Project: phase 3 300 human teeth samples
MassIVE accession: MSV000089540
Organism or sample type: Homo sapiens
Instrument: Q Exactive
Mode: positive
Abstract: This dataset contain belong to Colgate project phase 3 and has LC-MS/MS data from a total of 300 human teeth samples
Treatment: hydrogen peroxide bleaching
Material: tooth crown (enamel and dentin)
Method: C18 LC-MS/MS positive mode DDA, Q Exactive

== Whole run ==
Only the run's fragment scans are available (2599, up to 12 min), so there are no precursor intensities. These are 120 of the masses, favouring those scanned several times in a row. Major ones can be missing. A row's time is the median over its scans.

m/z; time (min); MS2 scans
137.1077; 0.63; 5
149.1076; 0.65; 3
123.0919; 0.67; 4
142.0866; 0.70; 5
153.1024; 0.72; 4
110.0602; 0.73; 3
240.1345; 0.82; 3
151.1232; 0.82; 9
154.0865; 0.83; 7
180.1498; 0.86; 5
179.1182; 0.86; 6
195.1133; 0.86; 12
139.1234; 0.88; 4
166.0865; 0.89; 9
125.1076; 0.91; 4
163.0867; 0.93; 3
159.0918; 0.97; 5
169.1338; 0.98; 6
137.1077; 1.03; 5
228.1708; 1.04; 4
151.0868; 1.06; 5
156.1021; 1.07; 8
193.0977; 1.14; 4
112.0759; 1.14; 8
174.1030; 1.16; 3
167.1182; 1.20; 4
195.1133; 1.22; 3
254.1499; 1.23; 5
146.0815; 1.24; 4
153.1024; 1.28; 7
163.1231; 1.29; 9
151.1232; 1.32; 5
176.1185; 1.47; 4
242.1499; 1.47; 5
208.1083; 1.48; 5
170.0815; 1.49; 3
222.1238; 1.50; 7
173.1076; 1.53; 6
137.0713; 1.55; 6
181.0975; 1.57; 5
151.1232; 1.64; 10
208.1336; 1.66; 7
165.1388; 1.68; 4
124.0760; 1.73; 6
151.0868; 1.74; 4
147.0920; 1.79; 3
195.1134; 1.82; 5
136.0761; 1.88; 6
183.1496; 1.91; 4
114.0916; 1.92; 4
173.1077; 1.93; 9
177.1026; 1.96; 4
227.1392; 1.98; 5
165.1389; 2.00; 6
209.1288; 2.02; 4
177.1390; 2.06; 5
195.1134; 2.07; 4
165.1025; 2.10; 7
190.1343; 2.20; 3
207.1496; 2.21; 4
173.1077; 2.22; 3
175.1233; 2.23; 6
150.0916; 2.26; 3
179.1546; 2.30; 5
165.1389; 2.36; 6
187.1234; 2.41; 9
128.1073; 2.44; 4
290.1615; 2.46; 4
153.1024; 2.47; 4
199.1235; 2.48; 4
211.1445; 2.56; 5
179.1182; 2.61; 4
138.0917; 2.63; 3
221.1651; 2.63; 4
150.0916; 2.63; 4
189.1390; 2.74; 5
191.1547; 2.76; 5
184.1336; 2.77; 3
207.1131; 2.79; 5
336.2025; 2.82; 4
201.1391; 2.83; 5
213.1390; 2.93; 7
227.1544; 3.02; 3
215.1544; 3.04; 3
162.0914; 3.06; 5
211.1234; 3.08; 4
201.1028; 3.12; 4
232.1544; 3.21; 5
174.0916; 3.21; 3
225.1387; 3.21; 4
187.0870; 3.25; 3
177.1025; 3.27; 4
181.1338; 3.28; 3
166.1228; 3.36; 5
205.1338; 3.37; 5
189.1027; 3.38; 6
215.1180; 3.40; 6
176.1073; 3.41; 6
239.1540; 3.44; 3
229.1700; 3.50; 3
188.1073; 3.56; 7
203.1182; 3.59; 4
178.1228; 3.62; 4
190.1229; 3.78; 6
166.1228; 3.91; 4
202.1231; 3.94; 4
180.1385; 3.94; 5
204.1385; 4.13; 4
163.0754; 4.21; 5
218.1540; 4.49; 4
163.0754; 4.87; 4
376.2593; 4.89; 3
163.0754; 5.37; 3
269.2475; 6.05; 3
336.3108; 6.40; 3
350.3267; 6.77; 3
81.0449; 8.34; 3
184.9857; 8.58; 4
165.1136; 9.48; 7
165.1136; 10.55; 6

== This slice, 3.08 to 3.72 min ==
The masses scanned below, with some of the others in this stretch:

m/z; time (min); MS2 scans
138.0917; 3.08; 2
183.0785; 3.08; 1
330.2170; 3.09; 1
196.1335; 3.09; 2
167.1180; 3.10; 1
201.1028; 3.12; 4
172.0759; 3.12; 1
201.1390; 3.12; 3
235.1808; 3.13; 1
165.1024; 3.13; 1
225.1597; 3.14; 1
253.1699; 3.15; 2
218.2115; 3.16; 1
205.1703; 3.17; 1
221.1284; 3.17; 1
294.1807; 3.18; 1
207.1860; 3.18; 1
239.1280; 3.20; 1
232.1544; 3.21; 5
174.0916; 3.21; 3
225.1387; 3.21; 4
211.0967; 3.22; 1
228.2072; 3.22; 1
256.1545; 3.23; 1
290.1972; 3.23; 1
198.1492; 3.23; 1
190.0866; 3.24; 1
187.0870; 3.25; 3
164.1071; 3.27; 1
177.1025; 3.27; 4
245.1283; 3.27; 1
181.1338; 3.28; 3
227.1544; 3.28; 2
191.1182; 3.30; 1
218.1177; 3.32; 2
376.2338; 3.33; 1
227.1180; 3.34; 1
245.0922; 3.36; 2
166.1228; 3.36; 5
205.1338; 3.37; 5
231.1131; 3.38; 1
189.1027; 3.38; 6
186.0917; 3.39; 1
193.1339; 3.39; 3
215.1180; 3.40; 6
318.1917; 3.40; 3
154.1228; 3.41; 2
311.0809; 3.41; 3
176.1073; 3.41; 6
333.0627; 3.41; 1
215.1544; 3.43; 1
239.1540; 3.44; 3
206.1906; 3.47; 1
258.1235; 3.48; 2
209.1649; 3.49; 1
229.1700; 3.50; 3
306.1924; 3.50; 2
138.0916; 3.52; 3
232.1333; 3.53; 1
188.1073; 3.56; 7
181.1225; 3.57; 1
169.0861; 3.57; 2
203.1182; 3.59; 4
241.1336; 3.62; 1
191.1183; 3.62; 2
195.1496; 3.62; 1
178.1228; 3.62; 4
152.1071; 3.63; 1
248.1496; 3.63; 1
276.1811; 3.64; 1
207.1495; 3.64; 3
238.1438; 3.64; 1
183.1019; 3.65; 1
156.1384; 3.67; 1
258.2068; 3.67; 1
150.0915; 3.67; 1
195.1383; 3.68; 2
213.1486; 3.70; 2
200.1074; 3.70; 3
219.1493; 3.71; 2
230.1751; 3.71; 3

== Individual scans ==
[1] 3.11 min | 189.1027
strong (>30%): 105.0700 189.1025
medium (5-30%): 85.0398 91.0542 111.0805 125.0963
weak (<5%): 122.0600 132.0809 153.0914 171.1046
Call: Composition C11H13N2O+; not identified further. Estimated probability 0.96.
Peaks:
189.1025 precursor
132.0809 C9H10N+ loss of C2H3NO
122.0600 C7H8NO+ loss of C4H5N
111.0805 C7H11O+ loss of C4H2N2
105.0700 C8H9+ loss of C3H4N2O
91.0542 C7H7+ loss of C4H6N2O
85.0398 C3H5N2O+

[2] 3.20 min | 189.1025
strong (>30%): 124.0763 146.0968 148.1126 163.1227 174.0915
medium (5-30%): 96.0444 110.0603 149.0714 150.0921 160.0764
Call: Composition C11H13N2O+; not identified further. This scan alone may not settle the call. Estimated probability 0.94.
Peaks:
160.0764 C10H10NO+ loss of CH3N
150.0921 C9H12NO+ loss of C2HN
149.0714 C8H9N2O+ loss of C3H4
146.0968 C10H12N+ loss of HNCO
124.0763 C7H10NO+ loss of C4H3N
110.0603 C6H8NO+ loss of C5H5N
96.0444 C5H6NO+ loss of C6H7N

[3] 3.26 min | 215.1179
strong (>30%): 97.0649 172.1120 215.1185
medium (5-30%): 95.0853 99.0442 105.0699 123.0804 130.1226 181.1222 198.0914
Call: Ion C13H15N2O+, likely [M+H]+ of C13H14N2O; structure open. Estimated probability 0.98.
Peaks:
215.1185 precursor
198.0914 C13H12NO+ loss of NH3
172.1120 C12H14N+ loss of HNCO
123.0804 C8H11O+ loss of C5H4N2
105.0699 C8H9+
97.0649 C6H9O+
95.0853 C7H11+

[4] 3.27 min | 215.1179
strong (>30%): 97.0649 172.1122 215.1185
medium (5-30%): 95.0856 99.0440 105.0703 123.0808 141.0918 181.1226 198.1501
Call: Ion C13H15N2O+, likely [M+H]+ of C13H14N2O; structure open. Estimated probability 0.96.
Peaks:
215.1185 precursor
172.1122 C12H14N+ loss of HNCO
123.0808 C8H11O+ loss of C5H4N2
105.0703 C8H9+
97.0649 C6H9O+
95.0856 C7H11+

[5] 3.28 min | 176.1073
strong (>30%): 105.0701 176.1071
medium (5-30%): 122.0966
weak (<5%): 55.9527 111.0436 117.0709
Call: Ion C11H14NO+, likely [M+H]+ of C11H13NO; structure open. Estimated probability 0.95.
Possible structures for C11H13NO [M+H]+ (probability):
31% C3 1 N-Acyl 2-phenylethylamine, C=CC(=O)NCCc1ccccc1
69% none of these
Peaks:
176.1071 precursor
122.0966 C8H12N+ loss of C3H2O
117.0709 C9H9+ loss of C2H5NO
105.0701 C8H9+ loss of C3H5NO

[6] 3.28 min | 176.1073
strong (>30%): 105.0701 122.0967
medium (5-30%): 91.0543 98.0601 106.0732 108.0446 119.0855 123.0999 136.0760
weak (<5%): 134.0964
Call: Ion C11H14NO+, likely [M+H]+ of C11H13NO; structure open. Estimated probability 0.95.
Possible structures for C11H13NO [M+H]+ (probability):
13% C3 1 N-Acyl 2-phenylethylamine, C=CC(=O)NCCc1ccccc1
87% none of these
Peaks:
136.0760 C8H10NO+ loss of C3H4
122.0967 C8H12N+ loss of C3H2O
119.0855 C9H11+ loss of C2H3NO
108.0446 C6H6NO+ loss of C5H8
105.0701 C8H9+ loss of C3H5NO
98.0601 C5H8NO+ loss of C6H6
91.0543 C7H7+ loss of C4H7NO

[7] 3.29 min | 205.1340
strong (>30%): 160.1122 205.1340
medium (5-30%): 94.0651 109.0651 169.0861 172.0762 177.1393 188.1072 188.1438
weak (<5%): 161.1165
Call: Composition C12H17N2O+; not identified further. Estimated probability 0.97.
Peaks:
205.1340 precursor
188.1072 C12H14NO+ loss of NH3
177.1393 C11H17N2+ loss of CO
160.1122 C11H14N+ loss of CH3NO
109.0651 C7H9O+ loss of C5H8N2
94.0651 C6H8N+

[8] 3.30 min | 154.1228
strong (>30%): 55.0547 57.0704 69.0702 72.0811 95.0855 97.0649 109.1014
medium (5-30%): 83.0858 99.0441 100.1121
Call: Composition C9H16NO+; not identified further. Estimated probability 0.99.
Peaks:
109.1014 C8H13+ loss of CH3NO
100.1121 C6H14N+ loss of C3H2O
97.0649 C6H9O+ loss of C3H7N
95.0855 C7H11+ loss of C2H5NO
83.0858 C6H11+ loss of C3H5NO
72.0811 C4H10N+ loss of C5H6O
69.0702 C5H9+ loss of C4H7NO
57.0704 C4H9+ loss of C5H7NO
55.0547 C4H7+ loss of C5H9NO

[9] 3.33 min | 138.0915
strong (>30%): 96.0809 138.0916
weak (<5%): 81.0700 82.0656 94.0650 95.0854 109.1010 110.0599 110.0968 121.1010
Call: Composition C8H12NO+; not identified further. Estimated probability 1.00.
Peaks:
138.0916 precursor
96.0809 C6H10N+ loss of C2H2O
95.0854 C7H11+ loss of HNCO
94.0650 C6H8N+ loss of C2H4O
82.0656 C5H8N+ loss of C3H4O
81.0700 C6H9+ loss of C2H3NO

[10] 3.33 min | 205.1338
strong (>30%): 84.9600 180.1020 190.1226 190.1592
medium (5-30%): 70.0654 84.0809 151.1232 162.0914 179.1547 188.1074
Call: Best ion formula, uncertain: C12H17N2O+. Estimated probability 0.53.
Peaks:
188.1074 C12H14NO+ loss of NH3
162.0914 C10H12NO+ loss of C2H5N
151.1232 C9H15N2+ loss of C3H2O
84.0809 C5H10N+
70.0654 C4H8N+

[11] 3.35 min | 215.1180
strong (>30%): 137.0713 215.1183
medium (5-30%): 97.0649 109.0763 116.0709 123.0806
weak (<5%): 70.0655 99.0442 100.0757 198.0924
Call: [M+H]+ of C13H14N2O; a weak lead is Butrepyrazinone, Cc1nc(Cc2ccccc2)c(=O)[nH]c1C or something close to it. Estimated probability 0.51.
Possible structures for C13H14N2O [M+H]+ (probability):
39% Butrepyrazinone, Cc1nc(Cc2ccccc2)c(=O)[nH]c1C
4% 5-benzyl-4,6-dimethyl-1H-pyrimidin-2-one, Cc1nc(=O)[nH]c(C)c1Cc1ccccc1
57% none of these
Peaks:
215.1183 precursor
137.0713 C7H9N2O+ loss of C6H6
123.0806 C8H11O+ loss of C5H4N2
109.0763 C6H9N2+
100.0757 C5H10NO+
97.0649 C6H9O+
70.0655 C4H8N+

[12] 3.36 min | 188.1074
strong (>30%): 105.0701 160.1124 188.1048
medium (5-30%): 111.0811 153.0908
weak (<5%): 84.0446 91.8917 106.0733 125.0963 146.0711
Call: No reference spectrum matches. Ranked ion formulas (unconfirmed): C12H14NO+, score 0.84. Under C12H14NO+: fragment formulas: 160.1124 C11H14N+, 111.0811 C7H11O+, 105.0701 C8H9+. Mass differences fit CO to 160.1124.

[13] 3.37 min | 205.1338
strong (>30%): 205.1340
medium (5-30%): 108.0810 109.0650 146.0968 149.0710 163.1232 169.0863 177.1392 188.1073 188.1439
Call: Composition C12H17N2O+; not identified further. Estimated probability 0.97.
Peaks:
205.1340 precursor
188.1073 C12H14NO+ loss of NH3
177.1392 C11H17N2+ loss of CO
163.1232 C10H15N2+ loss of C2H2O
149.0710 C8H9N2O+ loss of C4H8
146.0968 C10H12N+ loss of C2H5NO
109.0650 C7H9O+ loss of C5H8N2
108.0810 C7H10N+ loss of C5H7NO

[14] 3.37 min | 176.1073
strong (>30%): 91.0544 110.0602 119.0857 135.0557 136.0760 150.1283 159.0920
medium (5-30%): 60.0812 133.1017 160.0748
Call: Composition C11H14NO+; not identified further. Estimated probability 0.98.
Peaks:
136.0760 C8H10NO+ loss of C3H4
133.1017 C10H13+ loss of HNCO
119.0857 C9H11+ loss of C2H3NO
110.0602 C6H8NO+ loss of C5H6
91.0544 C7H7+ loss of C4H7NO
60.0812 C3H10N+

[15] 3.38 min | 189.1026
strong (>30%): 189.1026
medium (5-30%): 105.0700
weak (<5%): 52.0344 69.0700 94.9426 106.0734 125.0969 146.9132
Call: Composition C11H13N2O+; not identified further. This scan alone may not settle the call. Estimated probability 0.94.
Peaks:
189.1026 precursor
105.0700 C8H9+ loss of C3H4N2O
69.0700 C5H9+

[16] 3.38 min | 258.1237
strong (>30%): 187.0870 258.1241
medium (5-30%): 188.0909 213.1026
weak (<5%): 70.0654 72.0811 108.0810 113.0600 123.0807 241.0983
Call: Ion C14H16N3O2+, likely [M+H]+ of C14H15N3O2; structure open. This scan alone may not settle the call. Estimated probability 0.72.
Peaks:
258.1241 precursor
213.1026 C13H13N2O+ loss of CH3NO
187.0870 C11H11N2O+ loss of C3H5NO
72.0811 C4H10N+

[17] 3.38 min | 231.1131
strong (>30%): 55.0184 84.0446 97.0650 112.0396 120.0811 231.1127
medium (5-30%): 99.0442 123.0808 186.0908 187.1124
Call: Composition C13H15N2O2+; not identified further. Estimated probability 0.99.
Peaks:
231.1127 precursor
186.0908 C12H12NO+ loss of CH3NO
123.0808 C8H11O+
120.0811 C8H10N+
112.0396 C5H6NO2+
99.0442 C5H7O2+
97.0650 C6H9O+
84.0446 C4H6NO+
55.0184 C3H3O+

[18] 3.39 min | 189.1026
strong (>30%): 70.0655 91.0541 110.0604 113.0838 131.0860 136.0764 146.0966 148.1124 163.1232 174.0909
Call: Composition C11H13N2O+; not identified further. This scan alone may not settle the call. Estimated probability 0.93.
Peaks:
146.0966 C10H12N+ loss of HNCO
136.0764 C8H10NO+ loss of C3H3N
131.0860 C10H11+ loss of CH2N2O
110.0604 C6H8NO+ loss of C5H5N
91.0541 C7H7+ loss of C4H6N2O
70.0655 C4H8N+

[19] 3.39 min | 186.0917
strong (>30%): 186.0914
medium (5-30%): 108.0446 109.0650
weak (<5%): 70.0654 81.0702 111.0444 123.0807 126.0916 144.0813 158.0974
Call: Composition C12H12NO+; not identified further. Estimated probability 1.00.
Peaks:
186.0914 precursor
158.0974 C11H12N+ loss of CO
144.0813 C10H10N+ loss of C2H2O
109.0650 C7H9O+ loss of C5H3N
108.0446 C6H6NO+ loss of C6H6
81.0702 C6H9+
70.0654 C4H8N+

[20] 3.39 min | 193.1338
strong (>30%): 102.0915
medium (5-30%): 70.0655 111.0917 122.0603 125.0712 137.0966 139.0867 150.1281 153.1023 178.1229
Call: Best ion formula, uncertain: C11H17N2O+. Estimated probability 0.53.
Peaks:
153.1023 C8H13N2O+ loss of C3H4
150.1281 C10H16N+ loss of HNCO
139.0867 C7H11N2O+ loss of C4H6
137.0966 C9H13O+ loss of C2H4N2
125.0712 C6H9N2O+ loss of C5H8
122.0603 C7H8NO+ loss of C4H9N
111.0917 C6H11N2+ loss of C5H6O
102.0915 C5H12NO+ loss of C6H5N
70.0655 C4H8N+

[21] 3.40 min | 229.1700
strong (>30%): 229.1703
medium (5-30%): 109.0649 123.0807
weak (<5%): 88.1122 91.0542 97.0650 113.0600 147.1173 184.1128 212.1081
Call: Best ion formula, uncertain: C15H21N2+.

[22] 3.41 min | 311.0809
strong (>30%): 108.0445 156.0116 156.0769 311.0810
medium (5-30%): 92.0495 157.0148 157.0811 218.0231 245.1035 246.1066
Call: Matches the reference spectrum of Sulfadimethoxine. Formula C12H14N4O4S, ion [M+H]+, structure COc1cc(NS(=O)(=O)c2ccc(N)cc2)nc(OC)n1. Could also be Sulfadoxine (COc1ncnc(NS(=O)(=O)c2ccc(N)cc2)c1OC).
Peaks:
311.0810 precursor
245.1035 C12H13N4O2+ loss of H2O2S
218.0231 C6H8N3O4S+ loss of C6H7N
156.0769 C6H10N3O2+
156.0116 C6H6NO2S+
108.0445 C6H6NO+
92.0495 C6H6N+

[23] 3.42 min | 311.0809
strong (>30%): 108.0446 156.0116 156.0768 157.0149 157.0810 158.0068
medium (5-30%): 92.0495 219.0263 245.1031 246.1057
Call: [M+H]+ of C12H14N4O4S, probably Sulfadimethoxine, COc1cc(NS(=O)(=O)c2ccc(N)cc2)nc(OC)n1. Estimated probability 0.77. Likely class: Benzene and substituted derivatives.
Possible structures for C12H14N4O4S [M+H]+ (probability):
77% Sulfadimethoxine, COc1cc(NS(=O)(=O)c2ccc(N)cc2)nc(OC)n1
9% sulphamoprine, COc1cc(OC)nc(NS(=O)(=O)c2ccc(N)cc2)n1
5% Sulfadoxine, COc1ncnc(NS(=O)(=O)c2ccc(N)cc2)c1OC
9% none of these
Peaks:
245.1031 C12H13N4O2+ loss of H2O2S
156.0768 C6H10N3O2+ (*Nc1cc(OC)nc(OC)n1)
156.0116 C6H6NO2S+ (*S(=O)(=O)c1ccc(N)cc1)
108.0446 C6H6NO+
92.0495 C6H6N+ (*c1ccc(N)cc1)

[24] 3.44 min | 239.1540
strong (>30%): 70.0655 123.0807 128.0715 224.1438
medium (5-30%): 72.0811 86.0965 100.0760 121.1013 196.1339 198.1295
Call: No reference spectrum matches. No formula scored well. Low-mass fragments fit 121.1013 C9H13+, 86.0965 C5H12N+, 72.0811 C4H10N+, 70.0655 C4H8N+. Possible markers: 86.0965 (leucine or isoleucine immonium), 70.0655 (proline immonium).

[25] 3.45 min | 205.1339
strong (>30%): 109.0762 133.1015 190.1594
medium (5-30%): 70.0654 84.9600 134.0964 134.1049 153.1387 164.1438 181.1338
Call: Best ion formula, uncertain: C12H17N2O+. This scan alone may not settle the call. Estimated probability 0.75.
Peaks:
134.0964 C9H12N+ loss of C3H5NO
133.1015 C10H13+ loss of C2H4N2O
109.0762 C6H9N2+ loss of C6H8O
70.0654 C4H8N+

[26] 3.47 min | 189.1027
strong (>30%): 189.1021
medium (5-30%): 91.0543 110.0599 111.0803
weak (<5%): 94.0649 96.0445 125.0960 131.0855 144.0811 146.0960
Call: Best ion formula, uncertain: C11H13N2O+. This scan alone may not settle the call. Estimated probability 0.88.
Peaks:
189.1021 precursor
146.0960 C10H12N+ loss of HNCO
144.0811 C10H10N+ loss of CH3NO
131.0855 C10H11+ loss of CH2N2O
111.0803 C7H11O+ loss of C4H2N2
110.0599 C6H8NO+ loss of C5H5N
96.0445 C5H6NO+ loss of C6H7N
94.0649 C6H8N+ loss of C5H5NO
91.0543 C7H7+ loss of C4H6N2O

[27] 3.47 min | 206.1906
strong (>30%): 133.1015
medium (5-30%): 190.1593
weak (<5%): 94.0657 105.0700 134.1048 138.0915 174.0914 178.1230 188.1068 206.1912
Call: Composition C14H24N+; not identified further. Estimated probability 1.00.
Peaks:
206.1912 precursor
190.1593 C13H20N+ loss of CH4
133.1015 C10H13+ loss of C4H11N
105.0700 C8H9+

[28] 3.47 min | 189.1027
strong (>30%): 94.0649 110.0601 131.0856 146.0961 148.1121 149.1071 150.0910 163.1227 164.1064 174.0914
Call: Best ion formula, uncertain: C11H13N2O+. This scan alone may not settle the call. Estimated probability 0.71.
Peaks:
150.0910 C9H12NO+ loss of C2HN
146.0961 C10H12N+ loss of HNCO
131.0856 C10H11+ loss of CH2N2O
110.0601 C6H8NO+ loss of C5H5N
94.0649 C6H8N+ loss of C5H5NO

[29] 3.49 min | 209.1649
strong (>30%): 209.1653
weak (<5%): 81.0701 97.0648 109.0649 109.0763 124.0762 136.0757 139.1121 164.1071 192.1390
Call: Best ion formula, uncertain: C12H21N2O+. Estimated probability 0.78.
Possible structures for C12H20N2O [M+H]+ (probability):
11% Ammodendrine, CC(=O)N1C=C(C2CCCCN2)CCC1
89% none of these
Peaks:
209.1653 precursor
192.1390 C12H18NO+ loss of NH3
164.1071 C10H14NO+ loss of C2H7N
139.1121 C9H15O+ loss of C3H6N2
136.0757 C8H10NO+ loss of C4H11N
124.0762 C7H10NO+ loss of C5H11N
109.0763 C6H9N2+
109.0649 C7H9O+
97.0648 C6H9O+
81.0701 C6H9+

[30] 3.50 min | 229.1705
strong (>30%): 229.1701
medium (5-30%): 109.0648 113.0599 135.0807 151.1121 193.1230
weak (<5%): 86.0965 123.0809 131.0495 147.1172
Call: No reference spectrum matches. No formula scored well. Low-mass fragments fit 147.1172 C11H15+.

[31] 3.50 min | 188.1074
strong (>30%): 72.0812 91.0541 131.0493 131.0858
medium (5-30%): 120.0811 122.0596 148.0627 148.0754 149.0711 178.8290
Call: Best ion formula, uncertain: C12H14NO+. Estimated probability 0.85.
Peaks:
148.0754 C9H10NO+ loss of C3H4
131.0858 C10H11+ loss of C2H3NO
131.0493 C9H7O+ loss of C3H7N
122.0596 C7H8NO+ loss of C5H6
120.0811 C8H10N+ loss of C4H4O
91.0541 C7H7+ loss of C5H7NO
72.0812 C4H10N+

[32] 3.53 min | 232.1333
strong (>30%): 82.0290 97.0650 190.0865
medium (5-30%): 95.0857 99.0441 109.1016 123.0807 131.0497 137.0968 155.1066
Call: Composition C14H18NO2+; not identified further. Estimated probability 0.91.
Peaks:
190.0865 C11H12NO2+ loss of C3H6
155.1066 C9H15O2+ loss of C5H3N
137.0968 C9H13O+ loss of C5H5NO
131.0497 C9H7O+
123.0807 C8H11O+
109.1016 C8H13+
99.0441 C5H7O2+
97.0650 C6H9O+
95.0857 C7H11+
82.0290 C4H4NO+

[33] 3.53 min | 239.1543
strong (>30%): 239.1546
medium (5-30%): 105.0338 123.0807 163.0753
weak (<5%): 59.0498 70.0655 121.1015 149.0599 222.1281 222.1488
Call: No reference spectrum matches. No formula scored well. Mass differences fit NH3 to 222.1281. Low-mass fragments fit 59.0498 C3H7O+.

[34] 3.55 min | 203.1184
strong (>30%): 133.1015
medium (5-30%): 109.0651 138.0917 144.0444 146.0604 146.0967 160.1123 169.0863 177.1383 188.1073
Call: Best ion formula, uncertain: C12H15N2O+. This scan alone may not settle the call. Estimated probability 0.85.
Peaks:
160.1123 C11H14N+ loss of HNCO
146.0967 C10H12N+ loss of C2H3NO
146.0604 C9H8NO+ loss of C3H7N
144.0444 C9H6NO+ loss of C3H9N
138.0917 C8H12NO+ loss of C4H3N
133.1015 C10H13+ loss of C2H2N2O
109.0651 C7H9O+ loss of C5H6N2

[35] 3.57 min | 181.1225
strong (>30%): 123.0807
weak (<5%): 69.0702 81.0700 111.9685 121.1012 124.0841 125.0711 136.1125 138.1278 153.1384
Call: Ion C11H17O2+, likely [M+H]+ of C11H16O2; structure open. Estimated probability 0.95.
Possible structures for C11H16O2 [M+H]+ (probability):
7% 3,4,4-trimethyl-5-(2-oxopropyl)cyclopent-2-en-1-one, CC(=O)CC1C(=O)C=C(C)C1(C)C
6% 3-methyl-2-(3-oxobutyl)cyclohex-2-en-1-one, CC(=O)CCC1=C(C)CCCC1=O
87% none of these
Peaks:
123.0807 C8H11O+ loss of C3H6O

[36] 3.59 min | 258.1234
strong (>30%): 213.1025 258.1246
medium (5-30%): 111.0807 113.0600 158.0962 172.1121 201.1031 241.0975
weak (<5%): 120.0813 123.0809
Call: Ion C14H16N3O2+, likely [M+H]+ of C14H15N3O2; structure open. Estimated probability 0.83.
Peaks:
258.1246 precursor
241.0975 C14H13N2O2+ loss of NH3
213.1025 C13H13N2O+ loss of CH3NO
201.1031 C12H13N2O+ loss of C2H3NO
172.1121 C12H14N+ loss of C2H2N2O2
158.0962 C11H12N+
123.0809 C8H11O+
120.0813 C8H10N+
113.0600 C6H9O2+
111.0807 C7H11O+

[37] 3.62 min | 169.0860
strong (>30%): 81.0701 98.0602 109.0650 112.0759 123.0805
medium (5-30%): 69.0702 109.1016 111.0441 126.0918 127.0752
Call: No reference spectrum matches. No formula scored well. Mass differences fit C2H2O to 127.0752, CH2O2 to 123.0805, C2H4O2 to 109.0650. Low-mass fragments fit 127.0752 C7H11O2+, 123.0805 C8H11O+, 112.0759 C6H10NO+, 111.0441 C6H7O2+, 109.1016 C8H13+, 109.0650 C7H9O+, 98.0602 C5H8NO+, 81.0701 C6H9+, 69.0702 C5H9+.

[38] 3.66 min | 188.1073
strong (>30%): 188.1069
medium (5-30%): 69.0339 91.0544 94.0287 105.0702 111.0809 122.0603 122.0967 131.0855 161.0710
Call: Composition C12H14NO+; not identified further. Estimated probability 0.98.
Peaks:
188.1069 precursor
131.0855 C10H11+ loss of C2H3NO
122.0967 C8H12N+ loss of C4H2O
122.0603 C7H8NO+ loss of C5H6
111.0809 C7H11O+ loss of C5H3N
105.0702 C8H9+ loss of C4H5NO
94.0287 C5H4NO+ loss of C7H10
91.0544 C7H7+ loss of C5H7NO
69.0339 C4H5O+

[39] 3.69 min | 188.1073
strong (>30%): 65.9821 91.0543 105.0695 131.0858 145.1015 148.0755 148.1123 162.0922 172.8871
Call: Ion C12H14NO+, likely [M+H]+ of C12H13NO; structure open. Estimated probability 0.71.
Possible structures for C12H13NO [M+H]+ (probability):
8% 1-(isocyanatomethyl)-6-methyl-2,3-dihydro-1H-indene, Cc1ccc2c(c1)C(CN=C=O)CC2
5% 6-azatetracyclo[6.5.0.01,7.04,11]trideca-2,12-dien-5-one, O=C1NC2C3CCC4C=CC32C=CC14
87% none of these
Peaks:
162.0922 C10H12NO+ loss of C2H2
148.0755 C9H10NO+ loss of C3H4
145.1015 C11H13+ loss of HNCO
131.0858 C10H11+ loss of C2H3NO
105.0695 C8H9+ loss of C4H5NO
91.0543 C7H7+ loss of C5H7NO

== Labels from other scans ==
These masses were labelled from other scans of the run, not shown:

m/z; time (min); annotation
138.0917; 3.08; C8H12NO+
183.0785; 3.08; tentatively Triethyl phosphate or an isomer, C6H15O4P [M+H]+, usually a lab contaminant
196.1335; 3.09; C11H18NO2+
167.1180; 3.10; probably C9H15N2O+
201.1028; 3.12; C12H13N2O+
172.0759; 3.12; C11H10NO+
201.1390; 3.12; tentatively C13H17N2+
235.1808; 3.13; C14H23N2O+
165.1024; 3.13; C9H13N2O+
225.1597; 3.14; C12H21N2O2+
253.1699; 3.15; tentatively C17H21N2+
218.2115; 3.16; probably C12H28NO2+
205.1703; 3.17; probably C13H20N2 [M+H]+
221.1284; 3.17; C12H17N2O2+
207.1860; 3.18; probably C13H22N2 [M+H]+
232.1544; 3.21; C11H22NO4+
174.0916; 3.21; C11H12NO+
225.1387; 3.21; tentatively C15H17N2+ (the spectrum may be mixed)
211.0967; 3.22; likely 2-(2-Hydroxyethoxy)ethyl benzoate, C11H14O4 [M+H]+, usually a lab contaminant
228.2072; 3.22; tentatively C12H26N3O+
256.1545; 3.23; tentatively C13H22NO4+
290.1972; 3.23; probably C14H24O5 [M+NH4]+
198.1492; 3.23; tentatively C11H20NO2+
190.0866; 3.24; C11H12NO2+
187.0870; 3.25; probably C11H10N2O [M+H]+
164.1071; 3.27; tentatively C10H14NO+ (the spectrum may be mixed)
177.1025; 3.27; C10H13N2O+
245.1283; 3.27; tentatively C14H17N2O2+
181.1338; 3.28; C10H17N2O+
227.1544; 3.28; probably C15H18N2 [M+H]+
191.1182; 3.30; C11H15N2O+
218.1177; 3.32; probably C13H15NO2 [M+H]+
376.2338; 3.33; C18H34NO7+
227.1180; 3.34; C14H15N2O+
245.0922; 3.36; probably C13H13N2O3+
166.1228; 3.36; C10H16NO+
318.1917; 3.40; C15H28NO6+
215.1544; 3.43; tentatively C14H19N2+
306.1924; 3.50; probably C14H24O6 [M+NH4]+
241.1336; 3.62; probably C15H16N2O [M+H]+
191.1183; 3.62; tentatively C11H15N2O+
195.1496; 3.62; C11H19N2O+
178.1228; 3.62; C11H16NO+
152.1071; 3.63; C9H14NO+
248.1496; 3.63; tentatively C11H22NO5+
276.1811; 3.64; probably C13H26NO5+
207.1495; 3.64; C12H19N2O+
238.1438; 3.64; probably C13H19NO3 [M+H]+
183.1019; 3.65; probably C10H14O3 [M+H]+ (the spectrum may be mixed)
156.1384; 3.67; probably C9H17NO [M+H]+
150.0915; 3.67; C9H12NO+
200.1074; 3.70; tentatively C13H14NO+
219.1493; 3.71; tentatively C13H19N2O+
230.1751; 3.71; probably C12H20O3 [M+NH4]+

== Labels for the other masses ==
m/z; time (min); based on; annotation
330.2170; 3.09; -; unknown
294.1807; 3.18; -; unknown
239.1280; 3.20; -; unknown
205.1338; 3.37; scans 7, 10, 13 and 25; C12H17N2O+
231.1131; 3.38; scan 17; C13H15N2O2+
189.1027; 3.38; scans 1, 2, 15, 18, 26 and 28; C11H13N2O+
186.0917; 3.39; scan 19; C12H12NO+
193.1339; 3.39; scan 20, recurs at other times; tentatively C11H17N2O+ (perhaps background, or a peak's tail)
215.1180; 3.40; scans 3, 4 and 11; tentatively Butrepyrazinone or an isomer, C13H14N2O [M+H]+
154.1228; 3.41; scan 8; C9H16NO+
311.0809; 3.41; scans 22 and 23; putatively Sulfadimethoxine or an isomer, C12H14N4O4S [M+H]+, often an added standard
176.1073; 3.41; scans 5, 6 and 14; probably C11H13NO [M+H]+
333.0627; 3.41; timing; probably [M+Na]+ of the molecule that gives 311.0809 (putatively Sulfadimethoxine or an isomer), often an added standard
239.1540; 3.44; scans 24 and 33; unknown
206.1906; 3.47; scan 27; C14H24N+
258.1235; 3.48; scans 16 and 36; probably C14H15N3O2 [M+H]+
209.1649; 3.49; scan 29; tentatively C12H21N2O+
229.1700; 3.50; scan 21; tentatively C15H21N2+
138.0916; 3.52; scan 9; C8H12NO+
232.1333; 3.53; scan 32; C14H18NO2+
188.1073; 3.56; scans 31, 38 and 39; probably C12H13NO [M+H]+
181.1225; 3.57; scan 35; probably C11H16O2 [M+H]+
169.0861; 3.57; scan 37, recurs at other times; unknown (perhaps background, or a peak's tail)
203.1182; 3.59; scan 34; tentatively C12H15N2O+
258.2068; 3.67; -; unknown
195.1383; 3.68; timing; probably [M+H-H2O]+ of the molecule that gives 230.1751 (C12H20O3)
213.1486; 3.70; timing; probably [M+H]+ of the molecule that gives 230.1751 (C12H20O3)

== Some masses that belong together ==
- At 3.41 min, 2 masses probably come from one molecule, putatively Sulfadimethoxine or an isomer (C12H14N4O4S), often an added standard: 311.0809 [M+H]+ and 333.0627 [M+Na]+.
- At 3.71 min, 3 masses probably come from one molecule, C12H20O3: 230.1751 [M+NH4]+, 213.1486 [M+H]+ and 195.1383 [M+H-H2O]+.